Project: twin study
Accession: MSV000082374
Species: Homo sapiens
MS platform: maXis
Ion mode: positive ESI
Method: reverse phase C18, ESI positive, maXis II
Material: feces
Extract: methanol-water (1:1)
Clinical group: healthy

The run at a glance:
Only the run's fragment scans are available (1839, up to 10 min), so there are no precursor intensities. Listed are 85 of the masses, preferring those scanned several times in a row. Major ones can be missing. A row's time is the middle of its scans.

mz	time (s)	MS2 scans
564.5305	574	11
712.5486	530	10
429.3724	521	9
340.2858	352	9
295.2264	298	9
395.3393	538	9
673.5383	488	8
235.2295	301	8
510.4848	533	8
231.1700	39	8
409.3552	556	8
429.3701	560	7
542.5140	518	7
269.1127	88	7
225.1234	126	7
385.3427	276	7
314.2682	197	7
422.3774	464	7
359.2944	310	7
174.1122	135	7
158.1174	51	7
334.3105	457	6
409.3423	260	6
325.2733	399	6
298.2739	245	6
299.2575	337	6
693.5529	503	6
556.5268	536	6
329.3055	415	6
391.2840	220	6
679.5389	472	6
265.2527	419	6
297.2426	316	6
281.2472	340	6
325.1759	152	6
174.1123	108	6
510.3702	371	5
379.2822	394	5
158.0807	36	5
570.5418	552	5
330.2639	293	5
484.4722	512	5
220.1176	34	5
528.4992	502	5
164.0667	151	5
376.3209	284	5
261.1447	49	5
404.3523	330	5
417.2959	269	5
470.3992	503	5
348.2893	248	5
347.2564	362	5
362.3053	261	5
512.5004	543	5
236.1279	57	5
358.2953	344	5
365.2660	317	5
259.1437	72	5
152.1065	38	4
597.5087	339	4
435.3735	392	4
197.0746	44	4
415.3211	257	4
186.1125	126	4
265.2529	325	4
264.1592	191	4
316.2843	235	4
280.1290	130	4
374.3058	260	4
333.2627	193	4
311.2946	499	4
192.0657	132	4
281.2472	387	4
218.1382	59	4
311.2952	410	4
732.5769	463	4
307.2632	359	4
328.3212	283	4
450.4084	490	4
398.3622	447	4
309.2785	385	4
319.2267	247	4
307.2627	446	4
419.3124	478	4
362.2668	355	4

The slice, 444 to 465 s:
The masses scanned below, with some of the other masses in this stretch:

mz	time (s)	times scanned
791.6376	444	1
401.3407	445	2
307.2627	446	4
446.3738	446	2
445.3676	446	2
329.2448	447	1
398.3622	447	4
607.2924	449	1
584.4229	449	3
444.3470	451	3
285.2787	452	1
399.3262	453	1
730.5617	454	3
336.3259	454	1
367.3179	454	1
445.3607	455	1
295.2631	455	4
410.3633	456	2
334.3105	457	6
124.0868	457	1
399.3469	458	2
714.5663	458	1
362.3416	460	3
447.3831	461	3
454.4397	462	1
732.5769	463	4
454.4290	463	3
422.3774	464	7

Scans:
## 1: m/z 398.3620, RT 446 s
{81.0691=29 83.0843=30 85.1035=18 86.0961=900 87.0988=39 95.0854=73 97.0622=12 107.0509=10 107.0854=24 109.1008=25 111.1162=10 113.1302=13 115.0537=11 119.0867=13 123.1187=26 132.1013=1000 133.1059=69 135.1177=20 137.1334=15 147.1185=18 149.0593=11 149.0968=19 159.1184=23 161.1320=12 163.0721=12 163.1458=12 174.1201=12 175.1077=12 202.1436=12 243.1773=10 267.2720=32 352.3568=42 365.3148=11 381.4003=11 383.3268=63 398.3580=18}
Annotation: C24H47NO3, [M+H]+, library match (level 2). SMILES C(CCCCCCCCCCCC)CCCCC(=O)NC(CC(C)C)C(=O)O Chain, branch and double-bond positions are not determined.

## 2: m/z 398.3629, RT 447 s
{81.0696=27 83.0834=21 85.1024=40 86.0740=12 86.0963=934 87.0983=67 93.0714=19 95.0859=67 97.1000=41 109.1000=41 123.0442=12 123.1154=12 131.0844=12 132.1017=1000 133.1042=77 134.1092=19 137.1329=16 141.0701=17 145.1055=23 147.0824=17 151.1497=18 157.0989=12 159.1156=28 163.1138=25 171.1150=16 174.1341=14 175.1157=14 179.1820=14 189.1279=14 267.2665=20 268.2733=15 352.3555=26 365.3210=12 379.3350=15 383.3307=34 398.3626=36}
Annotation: C24H47NO3, [M+H]+, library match (level 2). SMILES CCCCCCCCCCCCCCCCCC(=O)NC(CC(C)C)C(=O)O Chain, branch and double-bond positions are not determined.

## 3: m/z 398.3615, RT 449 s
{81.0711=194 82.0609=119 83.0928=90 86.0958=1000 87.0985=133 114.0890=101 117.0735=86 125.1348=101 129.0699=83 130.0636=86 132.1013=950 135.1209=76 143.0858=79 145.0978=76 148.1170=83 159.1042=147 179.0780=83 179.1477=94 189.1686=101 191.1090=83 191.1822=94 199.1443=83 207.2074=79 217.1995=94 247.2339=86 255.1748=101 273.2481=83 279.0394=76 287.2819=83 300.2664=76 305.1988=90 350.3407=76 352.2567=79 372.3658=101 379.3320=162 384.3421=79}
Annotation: Tentatively 4-methyl-2-(octadecanoylamino)pentanoic acid, CCCCCCCCCCCCCCCCCC(=O)NC(CC(C)C)C(=O)O or a related isomer (C24H47NO3, [M+H]+). (p = 0.58). Class: Carboxylic acids and derivatives.
Possible structures for C24H47NO3 [M+H]+ (probability):
- 4-methyl-2-(octadecanoylamino)pentanoic acid, CCCCCCCCCCCCCCCCCC(=O)NC(CC(C)C)C(=O)O (0.34)
- 2-(octadecanoylamino)hexanoic acid, CCCCCCCCCCCCCCCCCC(=O)NC(CCCC)C(=O)O (0.05)
- other (0.61)

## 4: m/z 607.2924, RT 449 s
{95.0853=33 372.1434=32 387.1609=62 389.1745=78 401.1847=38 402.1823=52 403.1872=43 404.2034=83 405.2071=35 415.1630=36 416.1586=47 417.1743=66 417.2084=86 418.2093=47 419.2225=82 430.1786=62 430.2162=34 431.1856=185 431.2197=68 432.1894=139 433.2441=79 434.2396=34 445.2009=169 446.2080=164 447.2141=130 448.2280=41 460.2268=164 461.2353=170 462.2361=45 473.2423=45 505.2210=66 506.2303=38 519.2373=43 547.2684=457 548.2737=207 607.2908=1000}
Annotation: Losses from the precursor: C2H4O2 to 547.2684, C6H10O4 to 461.2353. Fragments with one fitting formula: 95.0853 C7H11+.

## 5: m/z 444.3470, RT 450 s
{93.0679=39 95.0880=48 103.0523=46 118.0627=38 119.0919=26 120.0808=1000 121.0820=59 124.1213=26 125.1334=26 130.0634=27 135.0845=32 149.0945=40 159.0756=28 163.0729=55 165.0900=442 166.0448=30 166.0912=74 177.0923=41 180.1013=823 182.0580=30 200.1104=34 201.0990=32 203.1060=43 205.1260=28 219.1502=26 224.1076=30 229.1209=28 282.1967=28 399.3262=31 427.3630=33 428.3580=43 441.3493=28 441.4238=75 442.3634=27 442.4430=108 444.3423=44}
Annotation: Ion C28H46NO3+, likely [M+H]+ of C28H45NO3; structure open. This scan alone may not settle the call. (p = 0.86)

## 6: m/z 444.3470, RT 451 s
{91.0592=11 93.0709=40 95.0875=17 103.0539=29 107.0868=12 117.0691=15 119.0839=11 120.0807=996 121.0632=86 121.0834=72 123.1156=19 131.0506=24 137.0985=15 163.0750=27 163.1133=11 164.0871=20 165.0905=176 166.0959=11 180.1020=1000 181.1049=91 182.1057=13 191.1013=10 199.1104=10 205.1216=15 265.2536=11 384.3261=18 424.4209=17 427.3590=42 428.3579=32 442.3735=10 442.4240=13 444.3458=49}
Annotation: Ion C28H46NO3+, likely [M+H]+ of C28H45NO3; structure open. (p = 0.99). Class: Carboxylic acids and derivatives.
Possible structures for C28H45NO3 [M+H]+ (probability):
- CCCCCCCCCCCCCCCC=CC(=O)NC(Cc1ccccc1)C(=O)OC (in silico) (0.19)
- other (0.81)

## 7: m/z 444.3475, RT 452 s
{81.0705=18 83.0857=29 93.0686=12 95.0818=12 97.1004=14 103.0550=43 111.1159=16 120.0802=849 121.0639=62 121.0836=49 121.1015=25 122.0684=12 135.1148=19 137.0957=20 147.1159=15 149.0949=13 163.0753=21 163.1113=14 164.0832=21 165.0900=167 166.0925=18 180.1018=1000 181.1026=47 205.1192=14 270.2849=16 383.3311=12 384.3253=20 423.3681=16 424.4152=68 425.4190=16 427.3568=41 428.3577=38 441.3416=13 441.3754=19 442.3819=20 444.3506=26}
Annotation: Ion C28H46NO3+, likely [M+H]+ of C28H45NO3; structure open. (p = 0.97). Class: Carboxylic acids and derivatives.
Possible structures for C28H45NO3 [M+H]+ (probability):
- CCCCCCCCCCCCCCCC=CC(=O)NC(Cc1ccccc1)C(=O)OC (in silico) (0.19)
- other (0.81)

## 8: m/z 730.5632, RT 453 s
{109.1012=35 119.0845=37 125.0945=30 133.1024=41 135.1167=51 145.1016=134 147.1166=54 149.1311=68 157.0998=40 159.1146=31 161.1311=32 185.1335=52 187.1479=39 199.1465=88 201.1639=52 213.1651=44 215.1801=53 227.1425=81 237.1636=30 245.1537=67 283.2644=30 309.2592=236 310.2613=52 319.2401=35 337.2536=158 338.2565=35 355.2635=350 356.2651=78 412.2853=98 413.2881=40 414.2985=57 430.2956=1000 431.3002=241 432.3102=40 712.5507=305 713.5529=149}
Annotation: Ion C44H76NO7+, likely [M+H]+ of C44H75NO7; structure open. (p = 0.94). Class: Steroids and steroid derivatives.
Possible structures for C44H75NO7 [M+H]+ (probability):
- CCCCCCC(O)CCCCCCCCCCC(=O)OC1CCC2(C)C(CCC3C2CC(=O)C2(C)C(C(C)CCC(=O)NCC(=O)O)CCC32)C1 (in silico) (0.22)
- other (0.78)

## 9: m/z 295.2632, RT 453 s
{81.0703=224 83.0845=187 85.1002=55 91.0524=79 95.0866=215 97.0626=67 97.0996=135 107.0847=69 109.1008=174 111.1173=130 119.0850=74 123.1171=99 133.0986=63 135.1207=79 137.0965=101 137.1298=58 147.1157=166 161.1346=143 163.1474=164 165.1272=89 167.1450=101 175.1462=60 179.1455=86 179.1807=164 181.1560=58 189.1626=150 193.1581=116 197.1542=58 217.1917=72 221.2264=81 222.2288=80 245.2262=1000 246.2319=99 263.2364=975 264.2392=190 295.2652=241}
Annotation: The ion is C19H35O2+. (p = 1.00) Class: Fatty Acyls.

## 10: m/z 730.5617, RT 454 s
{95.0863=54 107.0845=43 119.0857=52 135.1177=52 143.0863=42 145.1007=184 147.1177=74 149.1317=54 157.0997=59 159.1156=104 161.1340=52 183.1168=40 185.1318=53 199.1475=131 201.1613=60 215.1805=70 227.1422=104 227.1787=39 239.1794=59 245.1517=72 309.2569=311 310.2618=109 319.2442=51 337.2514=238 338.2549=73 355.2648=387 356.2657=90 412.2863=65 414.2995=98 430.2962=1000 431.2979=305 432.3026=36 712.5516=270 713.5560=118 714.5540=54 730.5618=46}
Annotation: Ion C44H76NO7+, likely [M+H]+ of C44H75NO7; structure open. (p = 0.93). Class: Steroids and steroid derivatives.
Possible structures for C44H75NO7 [M+H]+ (probability):
- CCCCCCC(O)CCCCCCCCCCC(=O)OC1CCC2(C)C(CCC3C2CC(=O)C2(C)C(C(C)CCC(=O)NCC(=O)O)CCC32)C1 (in silico) (0.22)
- other (0.78)

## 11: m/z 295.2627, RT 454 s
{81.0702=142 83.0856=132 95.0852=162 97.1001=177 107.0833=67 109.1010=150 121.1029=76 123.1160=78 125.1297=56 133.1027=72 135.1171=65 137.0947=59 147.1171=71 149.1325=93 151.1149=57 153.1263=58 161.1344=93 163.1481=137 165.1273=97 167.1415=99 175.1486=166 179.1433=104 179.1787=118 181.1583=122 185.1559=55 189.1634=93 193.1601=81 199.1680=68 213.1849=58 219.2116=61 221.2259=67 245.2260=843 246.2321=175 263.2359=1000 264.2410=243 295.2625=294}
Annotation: The ion is C19H35O2+. (p = 1.00) Class: Fatty Acyls.

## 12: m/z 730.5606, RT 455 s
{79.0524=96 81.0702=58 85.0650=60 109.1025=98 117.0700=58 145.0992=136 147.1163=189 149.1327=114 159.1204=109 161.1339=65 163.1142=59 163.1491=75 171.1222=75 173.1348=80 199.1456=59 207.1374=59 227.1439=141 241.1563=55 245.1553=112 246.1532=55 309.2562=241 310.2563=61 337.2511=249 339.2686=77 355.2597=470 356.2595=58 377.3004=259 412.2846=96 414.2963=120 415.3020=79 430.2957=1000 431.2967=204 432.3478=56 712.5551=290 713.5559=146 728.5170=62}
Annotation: Ion C44H76NO7+, likely [M+H]+ of C44H75NO7; structure open. (p = 0.91). Class: Steroids and steroid derivatives.
Possible structures for C44H75NO7 [M+H]+ (probability):
- CCCCCCC(O)CCCCCCCCCCC(=O)OC1CCC2(C)C(CCC3C2CC(=O)C2(C)C(C(C)CCC(=O)NCC(=O)O)CCC32)C1 (in silico) (0.22)
- other (0.78)

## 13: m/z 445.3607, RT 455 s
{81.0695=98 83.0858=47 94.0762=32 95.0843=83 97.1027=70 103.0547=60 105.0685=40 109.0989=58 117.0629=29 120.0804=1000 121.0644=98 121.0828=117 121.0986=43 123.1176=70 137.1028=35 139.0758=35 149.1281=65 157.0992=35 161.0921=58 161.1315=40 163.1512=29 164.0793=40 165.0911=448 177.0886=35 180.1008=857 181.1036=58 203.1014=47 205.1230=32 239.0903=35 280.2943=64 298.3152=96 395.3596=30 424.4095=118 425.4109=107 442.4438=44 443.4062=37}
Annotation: Fragments with one fitting formula: 123.1176 C9H15+, 120.0804 C8H10N+, 103.0547 C8H7+, 81.0695 C6H9+. Commonly read as 120.0804 (phenylalanine immonium), though other structures fit.

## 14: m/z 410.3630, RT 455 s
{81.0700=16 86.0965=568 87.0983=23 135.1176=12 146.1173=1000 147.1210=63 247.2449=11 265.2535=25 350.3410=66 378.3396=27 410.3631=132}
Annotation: Tentatively CCCCCCCCC=CCCCCCCCC(=O)NC(CC(C)C)C(=O)OC or a related isomer (C25H47NO3, [M+H]+). (p = 0.62) Class: Carboxylic acids and derivatives.

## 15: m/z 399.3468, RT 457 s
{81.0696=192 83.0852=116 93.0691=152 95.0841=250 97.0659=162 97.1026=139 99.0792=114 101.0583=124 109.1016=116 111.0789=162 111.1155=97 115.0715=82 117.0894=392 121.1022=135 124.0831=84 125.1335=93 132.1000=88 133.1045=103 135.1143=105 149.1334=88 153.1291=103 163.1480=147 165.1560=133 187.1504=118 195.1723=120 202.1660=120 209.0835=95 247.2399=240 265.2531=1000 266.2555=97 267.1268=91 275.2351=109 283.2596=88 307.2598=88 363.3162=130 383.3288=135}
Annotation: Best ion formula, uncertain: C24H47O4+. This scan alone may not settle the call.

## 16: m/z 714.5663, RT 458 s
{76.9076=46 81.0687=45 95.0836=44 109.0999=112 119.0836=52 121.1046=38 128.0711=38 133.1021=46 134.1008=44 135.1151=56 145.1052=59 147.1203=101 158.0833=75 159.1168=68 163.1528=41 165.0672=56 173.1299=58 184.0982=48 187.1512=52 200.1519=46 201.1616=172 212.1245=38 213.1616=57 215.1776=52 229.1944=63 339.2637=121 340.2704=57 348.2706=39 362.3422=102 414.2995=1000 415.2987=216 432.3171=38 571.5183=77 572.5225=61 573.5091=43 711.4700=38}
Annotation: Best ion formula, uncertain: C44H76NO6+. (p = 0.80)

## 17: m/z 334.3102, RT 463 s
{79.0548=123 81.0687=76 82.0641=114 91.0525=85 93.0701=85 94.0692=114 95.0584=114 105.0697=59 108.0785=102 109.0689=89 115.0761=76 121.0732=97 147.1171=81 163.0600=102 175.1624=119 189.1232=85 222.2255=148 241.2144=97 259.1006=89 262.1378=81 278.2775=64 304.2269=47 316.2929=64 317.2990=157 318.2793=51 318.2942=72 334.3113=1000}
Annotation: Best ion formula, uncertain: C22H40NO+.

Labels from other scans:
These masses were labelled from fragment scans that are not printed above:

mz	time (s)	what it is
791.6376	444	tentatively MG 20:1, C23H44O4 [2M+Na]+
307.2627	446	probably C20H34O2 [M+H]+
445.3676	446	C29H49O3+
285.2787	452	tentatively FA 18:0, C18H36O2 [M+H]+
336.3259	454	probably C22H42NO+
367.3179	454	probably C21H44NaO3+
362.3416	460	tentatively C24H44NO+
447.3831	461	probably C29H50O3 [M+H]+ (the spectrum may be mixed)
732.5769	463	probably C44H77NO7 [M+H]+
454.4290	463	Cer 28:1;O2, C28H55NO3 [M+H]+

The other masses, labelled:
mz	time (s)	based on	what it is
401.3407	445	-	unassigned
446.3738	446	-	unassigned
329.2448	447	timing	probably [M+Na]+ of the molecule that gives 307.2627 (C20H34O2)
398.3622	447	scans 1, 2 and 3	putatively CCCCCCCCCCCCCCCCCC(=O)NC(CC(C)C)C(=O)O or an isomer, C24H47NO3 [M+H]+
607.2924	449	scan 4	unassigned
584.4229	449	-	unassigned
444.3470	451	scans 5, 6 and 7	probably C28H45NO3 [M+H]+
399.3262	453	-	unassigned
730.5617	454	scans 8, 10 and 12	probably C44H75NO7 [M+H]+
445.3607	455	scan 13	unassigned
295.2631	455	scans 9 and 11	C19H35O2+
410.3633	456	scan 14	tentatively CCCCCCCCC=CCCCCCCCC(=O)NC(CC(C)C)C(=O)OC or an isomer, C25H47NO3 [M+H]+
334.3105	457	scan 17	tentatively C22H40NO+
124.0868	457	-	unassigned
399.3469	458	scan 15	tentatively C24H47O4+
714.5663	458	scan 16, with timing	probably [M+H-H2O]+ of the molecule that gives 732.5769 (C44H77NO7)
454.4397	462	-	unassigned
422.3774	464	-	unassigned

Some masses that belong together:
- At 446 s, 2 masses probably come from one molecule, C20H34O2: 307.2627 [M+H]+ and 329.2448 [M+Na]+.
- At 463 s, 2 masses probably come from one molecule, C44H77NO7: 732.5769 [M+H]+ and 714.5663 [M+H-H2O]+.